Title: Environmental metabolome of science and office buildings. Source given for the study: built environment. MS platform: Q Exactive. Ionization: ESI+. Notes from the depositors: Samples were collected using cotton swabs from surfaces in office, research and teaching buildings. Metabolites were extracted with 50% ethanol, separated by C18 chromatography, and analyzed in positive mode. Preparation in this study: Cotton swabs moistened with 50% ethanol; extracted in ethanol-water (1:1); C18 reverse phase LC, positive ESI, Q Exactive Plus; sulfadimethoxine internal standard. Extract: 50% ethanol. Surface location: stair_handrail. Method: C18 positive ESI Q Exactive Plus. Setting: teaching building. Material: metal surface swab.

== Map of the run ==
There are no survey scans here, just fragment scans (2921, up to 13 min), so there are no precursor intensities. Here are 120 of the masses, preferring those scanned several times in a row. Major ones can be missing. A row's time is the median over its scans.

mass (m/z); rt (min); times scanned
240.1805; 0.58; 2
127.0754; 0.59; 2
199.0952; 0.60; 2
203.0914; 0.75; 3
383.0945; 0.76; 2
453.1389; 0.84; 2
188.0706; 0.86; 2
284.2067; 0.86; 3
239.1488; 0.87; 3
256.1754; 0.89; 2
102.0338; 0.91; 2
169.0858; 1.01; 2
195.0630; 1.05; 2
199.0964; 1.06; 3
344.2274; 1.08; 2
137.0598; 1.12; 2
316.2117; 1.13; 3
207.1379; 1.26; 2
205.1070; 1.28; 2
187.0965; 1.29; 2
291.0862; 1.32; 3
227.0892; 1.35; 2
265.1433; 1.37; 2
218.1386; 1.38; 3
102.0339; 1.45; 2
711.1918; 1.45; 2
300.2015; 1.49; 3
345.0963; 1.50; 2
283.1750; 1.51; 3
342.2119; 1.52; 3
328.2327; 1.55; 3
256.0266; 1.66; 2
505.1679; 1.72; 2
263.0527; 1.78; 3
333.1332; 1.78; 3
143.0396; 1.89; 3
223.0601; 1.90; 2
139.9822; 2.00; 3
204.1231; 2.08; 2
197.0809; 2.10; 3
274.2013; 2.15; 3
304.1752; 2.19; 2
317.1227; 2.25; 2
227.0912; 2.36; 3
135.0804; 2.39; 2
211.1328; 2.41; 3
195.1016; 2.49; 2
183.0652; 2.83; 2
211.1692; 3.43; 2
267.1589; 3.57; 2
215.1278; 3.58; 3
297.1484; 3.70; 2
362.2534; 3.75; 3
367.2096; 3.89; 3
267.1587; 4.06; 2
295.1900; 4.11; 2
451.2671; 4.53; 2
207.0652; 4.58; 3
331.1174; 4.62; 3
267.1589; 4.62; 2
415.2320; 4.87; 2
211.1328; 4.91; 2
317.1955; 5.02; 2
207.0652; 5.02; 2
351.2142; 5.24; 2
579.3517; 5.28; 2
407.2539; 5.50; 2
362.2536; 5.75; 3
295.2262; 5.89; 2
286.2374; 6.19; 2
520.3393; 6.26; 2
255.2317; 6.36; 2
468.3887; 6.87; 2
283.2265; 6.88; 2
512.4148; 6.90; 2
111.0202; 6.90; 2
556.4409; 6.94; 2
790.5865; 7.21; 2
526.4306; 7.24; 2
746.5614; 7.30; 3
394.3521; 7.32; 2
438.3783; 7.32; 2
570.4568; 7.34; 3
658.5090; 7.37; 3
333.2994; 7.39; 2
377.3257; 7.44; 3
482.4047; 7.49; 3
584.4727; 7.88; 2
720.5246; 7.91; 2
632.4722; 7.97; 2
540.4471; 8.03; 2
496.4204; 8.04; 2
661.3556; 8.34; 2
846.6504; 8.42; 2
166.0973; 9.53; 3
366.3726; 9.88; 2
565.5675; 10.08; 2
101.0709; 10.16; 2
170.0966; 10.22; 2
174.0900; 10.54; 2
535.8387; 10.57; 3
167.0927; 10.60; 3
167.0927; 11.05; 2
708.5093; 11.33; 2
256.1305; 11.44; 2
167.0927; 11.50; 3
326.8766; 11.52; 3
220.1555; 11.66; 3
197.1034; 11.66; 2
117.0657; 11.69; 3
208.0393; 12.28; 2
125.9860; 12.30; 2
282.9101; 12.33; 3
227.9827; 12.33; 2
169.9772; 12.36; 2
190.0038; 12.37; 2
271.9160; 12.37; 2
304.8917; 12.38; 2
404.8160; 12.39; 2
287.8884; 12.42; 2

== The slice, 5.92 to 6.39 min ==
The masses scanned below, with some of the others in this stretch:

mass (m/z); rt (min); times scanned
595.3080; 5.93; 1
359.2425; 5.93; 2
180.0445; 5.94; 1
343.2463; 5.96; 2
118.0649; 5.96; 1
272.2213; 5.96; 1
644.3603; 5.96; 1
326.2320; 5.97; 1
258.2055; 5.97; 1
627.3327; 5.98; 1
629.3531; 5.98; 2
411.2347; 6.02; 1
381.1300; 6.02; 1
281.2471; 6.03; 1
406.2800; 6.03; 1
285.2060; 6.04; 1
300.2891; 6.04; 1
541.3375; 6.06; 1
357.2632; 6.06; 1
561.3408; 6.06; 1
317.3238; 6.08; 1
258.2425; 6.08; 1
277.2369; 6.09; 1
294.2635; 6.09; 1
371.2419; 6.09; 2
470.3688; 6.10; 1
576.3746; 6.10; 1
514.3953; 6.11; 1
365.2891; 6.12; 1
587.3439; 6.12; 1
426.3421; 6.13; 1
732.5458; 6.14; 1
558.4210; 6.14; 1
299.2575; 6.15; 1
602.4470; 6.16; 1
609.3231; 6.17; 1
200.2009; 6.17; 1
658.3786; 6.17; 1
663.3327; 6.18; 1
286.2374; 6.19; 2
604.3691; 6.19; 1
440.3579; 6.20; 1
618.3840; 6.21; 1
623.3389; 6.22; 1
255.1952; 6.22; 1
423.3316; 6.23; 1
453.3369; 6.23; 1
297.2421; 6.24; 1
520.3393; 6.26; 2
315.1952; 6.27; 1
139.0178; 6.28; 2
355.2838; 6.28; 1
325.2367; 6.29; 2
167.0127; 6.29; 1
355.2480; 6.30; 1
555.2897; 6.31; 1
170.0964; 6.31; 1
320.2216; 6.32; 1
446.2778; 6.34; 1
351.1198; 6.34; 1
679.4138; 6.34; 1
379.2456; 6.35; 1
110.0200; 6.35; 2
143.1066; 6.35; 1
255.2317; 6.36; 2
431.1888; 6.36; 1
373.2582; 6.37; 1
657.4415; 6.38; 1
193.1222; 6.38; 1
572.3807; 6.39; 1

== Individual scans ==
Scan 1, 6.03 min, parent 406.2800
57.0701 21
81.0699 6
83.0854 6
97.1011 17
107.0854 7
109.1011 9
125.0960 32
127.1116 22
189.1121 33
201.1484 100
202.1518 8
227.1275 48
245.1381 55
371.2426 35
Best ion formula, uncertain: C20H40NO7+.
Fragment ions: 371.2426 = C20H35O6+; 245.1381 = C12H21O5+; 201.1484 = C11H21O3+; 189.1121 = C9H17O4+; 127.1116 = C8H15O+; 125.0960 = C8H13O+; 109.1011 = C8H13+; 107.0854 = C8H11+; 97.1011 = C7H13+; 83.0854 = C6H11+; 81.0699 = C6H9+; 57.0701 = C4H9+

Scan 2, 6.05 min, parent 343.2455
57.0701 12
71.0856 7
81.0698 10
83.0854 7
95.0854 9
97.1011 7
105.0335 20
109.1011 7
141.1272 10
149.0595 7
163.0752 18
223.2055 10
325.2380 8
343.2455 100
Likely formula C17H36O5 ([M+Na]+, ion C17H36NaO5+). Likely class: Organooxygen compounds. Another ion of the same compound would help confirm this.
Fragment ions: 343.2455 = C17H36NaO5+ precursor; 223.2055 = C15H27O+; 141.1272 = C9H17O+; 109.1011 = C8H13+; 97.1011 = C7H13+; 95.0854 = C7H11+; 83.0854 = C6H11+; 81.0698 = C6H9+; 71.0856 = C5H11+; 57.0701 = C4H9+

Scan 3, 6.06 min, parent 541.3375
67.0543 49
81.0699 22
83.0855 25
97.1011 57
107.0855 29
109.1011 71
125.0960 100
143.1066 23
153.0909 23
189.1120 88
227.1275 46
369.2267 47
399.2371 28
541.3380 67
Best ion formula, uncertain: C29H49O9+. A better scan would help confirm this.
Fragment ions: 541.3380 = C29H49O9+ precursor; 399.2371 = C21H35O7+; 369.2267 = C20H33O6+; 227.1275 = C12H19O4+; 189.1120 = C9H17O4+; 153.0909 = C9H13O2+; 143.1066 = C8H15O2+; 125.0960 = C8H13O+; 109.1011 = C8H13+; 107.0855 = C8H11+; 97.1011 = C7H13+; 83.0855 = C6H11+; 81.0699 = C6H9+; 67.0543 = C5H7+

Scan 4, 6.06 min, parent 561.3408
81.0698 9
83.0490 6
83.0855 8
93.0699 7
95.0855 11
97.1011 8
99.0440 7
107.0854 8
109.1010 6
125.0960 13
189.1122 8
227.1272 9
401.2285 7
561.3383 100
Likely formula C30H50O8 ([M+Na]+, ion C30H50NaO8+). A better scan would help confirm this.
Fragment ions: 561.3383 = C30H50NaO8+ precursor; 401.2285 = C22H34NaO5+; 227.1272 = C12H19O4+; 189.1122 = C9H17O4+; 125.0960 = C8H13O+; 109.1010 = C8H13+; 107.0854 = C8H11+; 99.0440 = C5H7O2+; 97.1011 = C7H13+; 95.0855 = C7H11+; 93.0699 = C7H9+; 83.0855 = C6H11+; 83.0490 = C5H7O+; 81.0698 = C6H9+

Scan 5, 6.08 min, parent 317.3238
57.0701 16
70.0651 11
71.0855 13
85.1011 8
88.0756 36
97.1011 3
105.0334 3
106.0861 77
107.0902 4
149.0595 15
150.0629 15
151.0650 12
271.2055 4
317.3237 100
Best ion formula, uncertain: C19H42NO2+. What was isolated is the M+1 isotope of that ion.

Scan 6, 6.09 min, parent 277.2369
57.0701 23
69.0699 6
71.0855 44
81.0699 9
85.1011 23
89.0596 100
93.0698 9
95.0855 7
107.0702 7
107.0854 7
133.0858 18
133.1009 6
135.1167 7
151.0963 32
[M+H]+ of C15H32O4; best candidate, uncertain: 2-[2-(2-nonoxyethoxy)ethoxy]ethanol, CCCCCCCCCOCCOCCOCCO.
Fragment ions: 151.0963 = C6H15O4+; 135.1167 = C10H15+; 133.1009 = C10H13+; 107.0854 = C8H11+; 107.0702 = C4H11O3+; 95.0855 = C7H11+; 93.0698 = C7H9+; 85.1011 = C6H13+; 81.0699 = C6H9+; 71.0855 = C5H11+; 69.0699 = C5H9+; 57.0701 = C4H9+
Possible structures for C15H32O4 [M+H]+ (probability): 60% 2-[2-(2-nonoxyethoxy)ethoxy]ethanol, CCCCCCCCCOCCOCCOCCO; 40% other

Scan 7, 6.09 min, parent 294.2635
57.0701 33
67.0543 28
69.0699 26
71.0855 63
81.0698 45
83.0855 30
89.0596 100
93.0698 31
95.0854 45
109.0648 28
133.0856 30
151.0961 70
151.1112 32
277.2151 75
Appears at about the same time as scan 6, and the two masses fit one molecule, C15H32O4, as [M+H]+ there and [M+NH4]+ here. The ion is then C15H36NO4+.
Fragment ions: 151.1112 = C10H15O+; 151.0961 = C6H15O4+; 109.0648 = C7H9O+; 95.0854 = C7H11+; 93.0698 = C7H9+; 83.0855 = C6H11+; 81.0698 = C6H9+; 71.0855 = C5H11+; 69.0699 = C5H9+; 67.0543 = C5H7+; 57.0701 = C4H9+
Possible structures for C15H32O4 [M+NH4]+ (probability): 21% 2-[2-(2-nonoxyethoxy)ethoxy]ethanol, CCCCCCCCCOCCOCCOCCO; 3% 2-[2-(2-nonan-2-yloxyethoxy)ethoxy]ethanol, CCCCCCCC(C)OCCOCCOCCO; 76% other

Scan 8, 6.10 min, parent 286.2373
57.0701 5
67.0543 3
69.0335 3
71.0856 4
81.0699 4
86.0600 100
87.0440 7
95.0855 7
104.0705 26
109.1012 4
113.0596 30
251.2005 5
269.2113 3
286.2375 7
Ion formula C16H32NO3+; adduct and structure open. Likely class: Carboxylic acids and derivatives.
Fragment ions: 286.2375 = C16H32NO3+ precursor; 251.2005 = C16H27O2+; 113.0596 = C6H9O2+; 109.1012 = C8H13+; 104.0705 = C4H10NO2+; 95.0855 = C7H11+; 87.0440 = C4H7O2+; 86.0600 = C4H8NO+; 81.0699 = C6H9+; 71.0856 = C5H11+; 57.0701 = C4H9+

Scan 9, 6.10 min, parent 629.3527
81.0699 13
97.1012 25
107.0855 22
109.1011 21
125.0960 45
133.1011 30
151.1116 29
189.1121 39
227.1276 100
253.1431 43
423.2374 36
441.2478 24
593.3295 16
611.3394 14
Likely formula C32H52O12 ([M+H]+, ion C32H53O12+).
Fragment ions: 593.3295 = C32H49O10+; 441.2478 = C23H37O8+; 423.2374 = C23H35O7+; 253.1431 = C14H21O4+; 227.1276 = C12H19O4+; 189.1121 = C9H17O4+; 151.1116 = C10H15O+; 133.1011 = C10H13+; 125.0960 = C8H13O+; 109.1011 = C8H13+; 107.0855 = C8H11+; 97.1012 = C7H13+; 81.0699 = C6H9+

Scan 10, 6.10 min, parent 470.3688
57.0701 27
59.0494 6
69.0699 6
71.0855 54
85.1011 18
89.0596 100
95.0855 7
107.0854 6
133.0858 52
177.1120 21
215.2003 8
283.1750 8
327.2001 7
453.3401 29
[M+NH4]+ of C23H48O8; a weak lead is CCCCCCCCCOCCOCCOCCOCCOCCOCCOCCO or something close to it. Likely class: Organooxygen compounds.
Fragment ions: 327.2001 = C14H31O8+; 283.1750 = C12H27O7+; 215.2003 = C13H27O2+; 177.1120 = C8H17O4+; 133.0858 = C6H13O3+; 107.0854 = C8H11+; 95.0855 = C7H11+; 89.0596 = C4H9O2+; 85.1011 = C6H13+; 71.0855 = C5H11+; 69.0699 = C5H9+; 59.0494 = C3H7O+; 57.0701 = C4H9+
Possible structures for C23H48O8 [M+NH4]+ (probability): 39% CCCCCCCCCOCCOCCOCCOCCOCCOCCOCCO; 61% other

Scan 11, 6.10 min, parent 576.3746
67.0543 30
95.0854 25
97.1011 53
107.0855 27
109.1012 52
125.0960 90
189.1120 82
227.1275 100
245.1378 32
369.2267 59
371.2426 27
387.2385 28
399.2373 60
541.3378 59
Best ion formula, uncertain: C29H54NO10+.
Fragment ions: 541.3378 = C29H49O9+; 399.2373 = C21H35O7+; 387.2385 = C20H35O7+; 371.2426 = C20H35O6+; 369.2267 = C20H33O6+; 245.1378 = C12H21O5+; 227.1275 = C12H19O4+; 189.1120 = C9H17O4+; 125.0960 = C8H13O+; 109.1012 = C8H13+; 107.0855 = C8H11+; 97.1011 = C7H13+; 95.0854 = C7H11+; 67.0543 = C5H7+

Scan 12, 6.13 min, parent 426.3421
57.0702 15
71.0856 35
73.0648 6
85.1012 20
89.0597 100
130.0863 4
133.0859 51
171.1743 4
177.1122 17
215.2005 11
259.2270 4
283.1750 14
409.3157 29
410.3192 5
[M+NH4]+ of C21H44O7; a weak lead is CCCCCCCCCOCCOCCOCCOCCOCCOCCO or something close to it. Likely class: Organooxygen compounds.
Fragment ions: 409.3157 = C21H45O7+; 283.1750 = C12H27O7+; 215.2005 = C13H27O2+; 177.1122 = C8H17O4+; 171.1743 = C11H23O+; 133.0859 = C6H13O3+; 89.0597 = C4H9O2+; 85.1012 = C6H13+; 73.0648 = C4H9O+; 71.0856 = C5H11+; 57.0702 = C4H9+
Possible structures for C21H44O7 [M+NH4]+ (probability): 37% CCCCCCCCCOCCOCCOCCOCCOCCOCCO; 4% CC(C)CCCCCCOCCOCCOCCOCCOCCOCCO (in silico); 59% other

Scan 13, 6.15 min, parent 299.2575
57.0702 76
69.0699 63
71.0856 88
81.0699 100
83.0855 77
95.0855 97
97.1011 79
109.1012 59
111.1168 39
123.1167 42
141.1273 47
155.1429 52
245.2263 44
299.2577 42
Likely formula C18H34O3 ([M+H]+, ion C18H35O3+). Likely class: Fatty Acyls.
Fragment ions: 299.2577 = C18H35O3+ precursor; 245.2263 = C18H29+; 155.1429 = C10H19O+; 141.1273 = C9H17O+; 123.1167 = C9H15+; 111.1168 = C8H15+; 109.1012 = C8H13+; 97.1011 = C7H13+; 95.0855 = C7H11+; 83.0855 = C6H11+; 81.0699 = C6H9+; 71.0856 = C5H11+; 69.0699 = C5H9+; 57.0702 = C4H9+

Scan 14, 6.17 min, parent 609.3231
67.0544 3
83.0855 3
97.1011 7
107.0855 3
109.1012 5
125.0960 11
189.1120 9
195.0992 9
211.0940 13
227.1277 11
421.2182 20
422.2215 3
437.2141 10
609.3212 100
Best ion formula, uncertain: C30H50NaO11+.
Fragment ions: 609.3212 = C30H50NaO11+ precursor; 437.2141 = C21H34NaO8+; 421.2182 = C21H34NaO7+; 227.1277 = C12H19O4+; 211.0940 = C9H16NaO4+; 195.0992 = C9H16NaO3+; 189.1120 = C9H17O4+; 125.0960 = C8H13O+; 109.1012 = C8H13+; 107.0855 = C8H11+; 97.1011 = C7H13+; 83.0855 = C6H11+; 67.0544 = C5H7+

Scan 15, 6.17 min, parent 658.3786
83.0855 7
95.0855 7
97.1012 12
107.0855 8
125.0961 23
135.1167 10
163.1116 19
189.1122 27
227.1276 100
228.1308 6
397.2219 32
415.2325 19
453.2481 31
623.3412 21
Best ion formula, uncertain: C33H56NO12+. Another ion of the same compound would help confirm this.
Fragment ions: 623.3412 = C33H51O11+; 453.2481 = C24H37O8+; 415.2325 = C21H35O8+; 397.2219 = C21H33O7+; 227.1276 = C12H19O4+; 189.1122 = C9H17O4+; 163.1116 = C11H15O+; 135.1167 = C10H15+; 125.0961 = C8H13O+; 107.0855 = C8H11+; 97.1012 = C7H13+; 95.0855 = C7H11+; 83.0855 = C6H11+

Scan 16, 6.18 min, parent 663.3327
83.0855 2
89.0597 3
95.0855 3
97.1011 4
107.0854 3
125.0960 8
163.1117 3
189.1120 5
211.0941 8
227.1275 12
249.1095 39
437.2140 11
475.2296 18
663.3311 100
Best ion formula, uncertain: C33H52NaO12+. Another ion of the same compound would help confirm this.
Fragment ions: 663.3311 = C33H52NaO12+ precursor; 475.2296 = C24H36NaO8+; 437.2140 = C21H34NaO8+; 249.1095 = C12H18NaO4+; 227.1275 = C12H19O4+; 211.0941 = C9H16NaO4+; 189.1120 = C9H17O4+; 163.1117 = C11H15O+; 125.0960 = C8H13O+; 107.0854 = C8H11+; 97.1011 = C7H13+; 95.0855 = C7H11+; 89.0597 = C4H9O2+; 83.0855 = C6H11+

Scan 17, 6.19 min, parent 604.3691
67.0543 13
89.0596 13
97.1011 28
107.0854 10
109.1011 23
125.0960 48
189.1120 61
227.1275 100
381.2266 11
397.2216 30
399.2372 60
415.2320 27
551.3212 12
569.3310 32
Best ion formula, uncertain: C30H54NO11+.
Fragment ions: 569.3310 = C30H49O10+; 551.3212 = C30H47O9+; 415.2320 = C21H35O8+; 399.2372 = C21H35O7+; 397.2216 = C21H33O7+; 381.2266 = C21H33O6+; 227.1275 = C12H19O4+; 189.1120 = C9H17O4+; 125.0960 = C8H13O+; 109.1011 = C8H13+; 107.0854 = C8H11+; 97.1011 = C7H13+; 89.0596 = C4H9O2+; 67.0543 = C5H7+

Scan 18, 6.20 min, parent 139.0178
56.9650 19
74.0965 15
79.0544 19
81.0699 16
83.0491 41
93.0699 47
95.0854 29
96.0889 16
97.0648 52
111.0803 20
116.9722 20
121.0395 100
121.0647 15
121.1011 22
No annotation.

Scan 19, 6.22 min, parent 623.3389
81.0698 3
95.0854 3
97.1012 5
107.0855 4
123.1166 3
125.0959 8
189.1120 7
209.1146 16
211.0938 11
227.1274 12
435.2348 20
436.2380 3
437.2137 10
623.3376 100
Likely formula C31H52O11 ([M+Na]+, ion C31H52NaO11+).
Fragment ions: 623.3376 = C31H52NaO11+ precursor; 437.2137 = C21H34NaO8+; 435.2348 = C22H36NaO7+; 227.1274 = C12H19O4+; 211.0938 = C9H16NaO4+; 209.1146 = C10H18NaO3+; 189.1120 = C9H17O4+; 125.0959 = C8H13O+; 123.1166 = C9H15+; 107.0855 = C8H11+; 97.1012 = C7H13+; 95.0854 = C7H11+; 81.0698 = C6H9+

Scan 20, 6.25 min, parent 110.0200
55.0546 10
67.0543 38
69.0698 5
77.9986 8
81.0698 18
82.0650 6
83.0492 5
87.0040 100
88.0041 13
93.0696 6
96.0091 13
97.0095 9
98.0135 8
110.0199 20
Unknown.

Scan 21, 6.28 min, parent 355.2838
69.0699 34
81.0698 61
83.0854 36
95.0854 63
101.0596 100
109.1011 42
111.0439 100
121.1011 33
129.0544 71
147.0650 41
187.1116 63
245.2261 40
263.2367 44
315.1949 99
Likely formula C21H38O4 ([M+H]+, ion C21H39O4+).
Fragment ions: 263.2367 = C18H31O+; 245.2261 = C18H29+; 187.1116 = C13H15O+; 147.0650 = C6H11O4+; 129.0544 = C6H9O3+; 121.1011 = C9H13+; 111.0439 = C6H7O2+; 109.1011 = C8H13+; 101.0596 = C5H9O2+; 95.0854 = C7H11+; 83.0854 = C6H11+; 81.0698 = C6H9+; 69.0699 = C5H9+

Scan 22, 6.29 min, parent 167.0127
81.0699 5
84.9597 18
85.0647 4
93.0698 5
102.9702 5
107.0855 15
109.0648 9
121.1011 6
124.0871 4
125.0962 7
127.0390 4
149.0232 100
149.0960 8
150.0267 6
Reads as inorganic or metal-containing ion. A better scan would help confirm this.

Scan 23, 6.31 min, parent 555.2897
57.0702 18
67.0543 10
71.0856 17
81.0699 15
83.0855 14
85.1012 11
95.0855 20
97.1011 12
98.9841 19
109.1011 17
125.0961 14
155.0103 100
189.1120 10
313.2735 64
Likely the lipid LPI 16:0 (C25H49O12P, [M+H-H2O]+).
Fragment ions: 313.2735 = C19H37O3+; 189.1120 = C9H17O4+; 155.0103 = C3H8O5P+; 125.0961 = C8H13O+; 109.1011 = C8H13+; 98.9841 = H4O4P+; 97.1011 = C7H13+; 95.0855 = C7H11+; 85.1012 = C6H13+; 83.0855 = C6H11+; 81.0699 = C6H9+; 71.0856 = C5H11+; 67.0543 = C5H7+; 57.0702 = C4H9+

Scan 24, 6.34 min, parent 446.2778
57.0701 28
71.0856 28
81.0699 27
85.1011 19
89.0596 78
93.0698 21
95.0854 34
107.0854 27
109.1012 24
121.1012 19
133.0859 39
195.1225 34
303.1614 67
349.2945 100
Fragments with one fitting formula: 133.0859 C6H13O3+, 121.1012 C9H13+, 109.1012 C8H13+, 107.0854 C8H11+, 95.0854 C7H11+, 93.0698 C7H9+, 89.0596 C4H9O2+, 85.1011 C6H13+, 81.0699 C6H9+, 71.0856 C5H11+, 57.0701 C4H9+.

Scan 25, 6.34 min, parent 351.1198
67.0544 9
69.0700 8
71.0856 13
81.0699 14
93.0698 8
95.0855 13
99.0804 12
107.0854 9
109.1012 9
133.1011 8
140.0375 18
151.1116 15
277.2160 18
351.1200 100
Ion formula C19H20NaO5+; adduct and structure open. Likely class: Benzene and substituted derivatives. Another ion of the same compound would help confirm this.
Fragment ions: 351.1200 = C19H20NaO5+ precursor; 151.1116 = C10H15O+; 133.1011 = C10H13+; 109.1012 = C8H13+; 107.0854 = C8H11+; 99.0804 = C6H11O+; 95.0855 = C7H11+; 93.0698 = C7H9+; 81.0699 = C6H9+; 71.0856 = C5H11+; 69.0700 = C5H9+; 67.0544 = C5H7+

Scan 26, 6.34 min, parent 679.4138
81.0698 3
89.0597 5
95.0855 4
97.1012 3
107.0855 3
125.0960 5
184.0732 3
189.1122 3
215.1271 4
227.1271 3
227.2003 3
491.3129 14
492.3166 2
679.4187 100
Fragments with one fitting formula: 125.0960 C8H13O+, 107.0855 C8H11+, 97.1012 C7H13+, 95.0855 C7H11+, 89.0597 C4H9O2+, 81.0698 C6H9+.

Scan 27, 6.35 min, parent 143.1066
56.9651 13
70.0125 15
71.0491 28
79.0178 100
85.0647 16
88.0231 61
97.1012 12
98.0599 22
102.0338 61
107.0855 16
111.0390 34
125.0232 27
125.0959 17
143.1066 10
Likely formula C8H14O2 ([M+H]+, ion C8H15O2+). Much of the strong signal is not assigned to this ion.

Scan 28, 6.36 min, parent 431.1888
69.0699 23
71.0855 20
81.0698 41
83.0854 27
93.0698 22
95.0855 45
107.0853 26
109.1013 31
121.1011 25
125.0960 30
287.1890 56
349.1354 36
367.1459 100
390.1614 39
Fragments with one fitting formula: 125.0960 C8H13O+, 121.1011 C9H13+, 109.1013 C8H13+, 107.0853 C8H11+, 95.0855 C7H11+, 93.0698 C7H9+, 83.0854 C6H11+, 81.0698 C6H9+, 71.0855 C5H11+, 69.0699 C5H9+.

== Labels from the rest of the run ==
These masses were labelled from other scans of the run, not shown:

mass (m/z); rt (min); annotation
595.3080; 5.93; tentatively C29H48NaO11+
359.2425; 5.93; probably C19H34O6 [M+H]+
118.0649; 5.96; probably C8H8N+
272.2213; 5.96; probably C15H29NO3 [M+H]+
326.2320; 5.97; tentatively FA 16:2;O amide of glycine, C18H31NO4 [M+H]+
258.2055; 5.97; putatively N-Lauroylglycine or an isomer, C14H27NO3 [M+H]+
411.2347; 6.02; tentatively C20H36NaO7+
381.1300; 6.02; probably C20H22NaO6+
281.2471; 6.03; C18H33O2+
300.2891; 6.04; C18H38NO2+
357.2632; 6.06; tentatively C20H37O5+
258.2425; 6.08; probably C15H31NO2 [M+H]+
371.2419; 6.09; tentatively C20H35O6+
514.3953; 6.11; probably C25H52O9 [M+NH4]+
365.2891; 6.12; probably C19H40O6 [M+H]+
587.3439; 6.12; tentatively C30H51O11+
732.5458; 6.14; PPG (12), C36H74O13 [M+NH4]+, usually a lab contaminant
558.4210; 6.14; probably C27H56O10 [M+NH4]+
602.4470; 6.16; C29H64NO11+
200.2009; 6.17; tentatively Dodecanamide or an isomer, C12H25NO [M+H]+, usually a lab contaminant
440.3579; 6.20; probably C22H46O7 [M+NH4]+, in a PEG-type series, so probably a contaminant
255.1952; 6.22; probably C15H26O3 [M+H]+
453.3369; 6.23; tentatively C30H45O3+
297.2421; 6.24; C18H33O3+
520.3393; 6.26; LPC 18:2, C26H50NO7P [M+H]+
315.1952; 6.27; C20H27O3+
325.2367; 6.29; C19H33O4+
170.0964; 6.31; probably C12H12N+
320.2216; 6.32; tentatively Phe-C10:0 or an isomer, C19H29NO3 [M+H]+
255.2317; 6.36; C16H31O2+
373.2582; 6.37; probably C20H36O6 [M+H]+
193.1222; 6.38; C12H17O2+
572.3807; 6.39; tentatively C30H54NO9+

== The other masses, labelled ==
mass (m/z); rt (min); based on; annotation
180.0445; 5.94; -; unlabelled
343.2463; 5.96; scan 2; probably C17H36O5 [M+Na]+
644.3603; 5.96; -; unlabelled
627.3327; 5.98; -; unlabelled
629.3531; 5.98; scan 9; probably C32H52O12 [M+H]+
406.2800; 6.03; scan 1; tentatively C20H40NO7+
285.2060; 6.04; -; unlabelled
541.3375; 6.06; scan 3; tentatively C29H49O9+
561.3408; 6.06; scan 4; probably C30H50O8 [M+Na]+
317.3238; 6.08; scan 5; perhaps an isotope peak of C19H42NO2+
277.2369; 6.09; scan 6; tentatively 2-[2-(2-nonoxyethoxy)ethoxy]ethanol, C15H32O4 [M+H]+, usually a lab contaminant
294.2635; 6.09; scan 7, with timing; probably [M+NH4]+ of the molecule that gives 277.2369 (tentatively 2-[2-(2-nonoxyethoxy)ethoxy]ethanol), usually a lab contaminant
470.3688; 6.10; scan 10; tentatively CCCCCCCCCOCCOCCOCCOCCOCCOCCOCCO or an isomer, C23H48O8 [M+NH4]+, usually a lab contaminant
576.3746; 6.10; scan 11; tentatively C29H54NO10+
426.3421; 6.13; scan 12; tentatively CCCCCCCCCOCCOCCOCCOCCOCCOCCO or an isomer, C21H44O7 [M+NH4]+, usually a lab contaminant
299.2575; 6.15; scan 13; probably C18H34O3 [M+H]+
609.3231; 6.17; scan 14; tentatively C30H50NaO11+
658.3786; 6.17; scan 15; tentatively C33H56NO12+
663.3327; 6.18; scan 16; tentatively C33H52NaO12+
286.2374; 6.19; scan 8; C16H32NO3+
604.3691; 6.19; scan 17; tentatively C30H54NO11+
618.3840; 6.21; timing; probably [M+NH4]+ of the molecule that gives 623.3389 (C31H52O11)
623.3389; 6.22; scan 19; probably C31H52O11 [M+Na]+
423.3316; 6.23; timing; probably [M+H]+ of the molecule that gives 440.3579 (C22H46O7), in a PEG-type series, so probably a contaminant
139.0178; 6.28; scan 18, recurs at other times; unlabelled (perhaps background, or a peak's tail)
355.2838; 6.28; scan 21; probably C21H38O4 [M+H]+
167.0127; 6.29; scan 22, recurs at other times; probably an inorganic or metal-containing ion (perhaps background, or a peak's tail)
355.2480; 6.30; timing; probably [M+H-H2O]+ of the molecule that gives 373.2582 (C20H36O6)
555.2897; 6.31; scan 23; likely LPI 16:0, C25H49O12P [M+H-H2O]+
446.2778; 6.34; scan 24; unlabelled
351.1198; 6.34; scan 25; probably C19H20NaO5+
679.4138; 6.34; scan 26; unlabelled
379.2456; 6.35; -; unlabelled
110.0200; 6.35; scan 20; unlabelled
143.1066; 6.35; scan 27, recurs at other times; probably C8H14O2 [M+H]+ (the spectrum may be mixed) (perhaps background, or a peak's tail)
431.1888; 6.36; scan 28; unlabelled
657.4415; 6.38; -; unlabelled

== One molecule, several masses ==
- At 6.09 min, 2 masses probably come from one molecule, tentatively 2-[2-(2-nonoxyethoxy)ethoxy]ethanol (C15H32O4), usually a lab contaminant: 277.2369 [M+H]+ and 294.2635 [M+NH4]+.
- At 6.20 min, 2 masses probably come from one molecule, C22H46O7, in a PEG-type series, so probably a contaminant: 440.3579 [M+NH4]+ and 423.3316 [M+H]+.
- At 6.22 min, 2 masses probably come from one molecule, C31H52O11: 623.3389 [M+Na]+ and 618.3840 [M+NH4]+.
- At 6.37 min, 2 masses probably come from one molecule, C20H36O6: 373.2582 [M+H]+ and 355.2480 [M+H-H2O]+.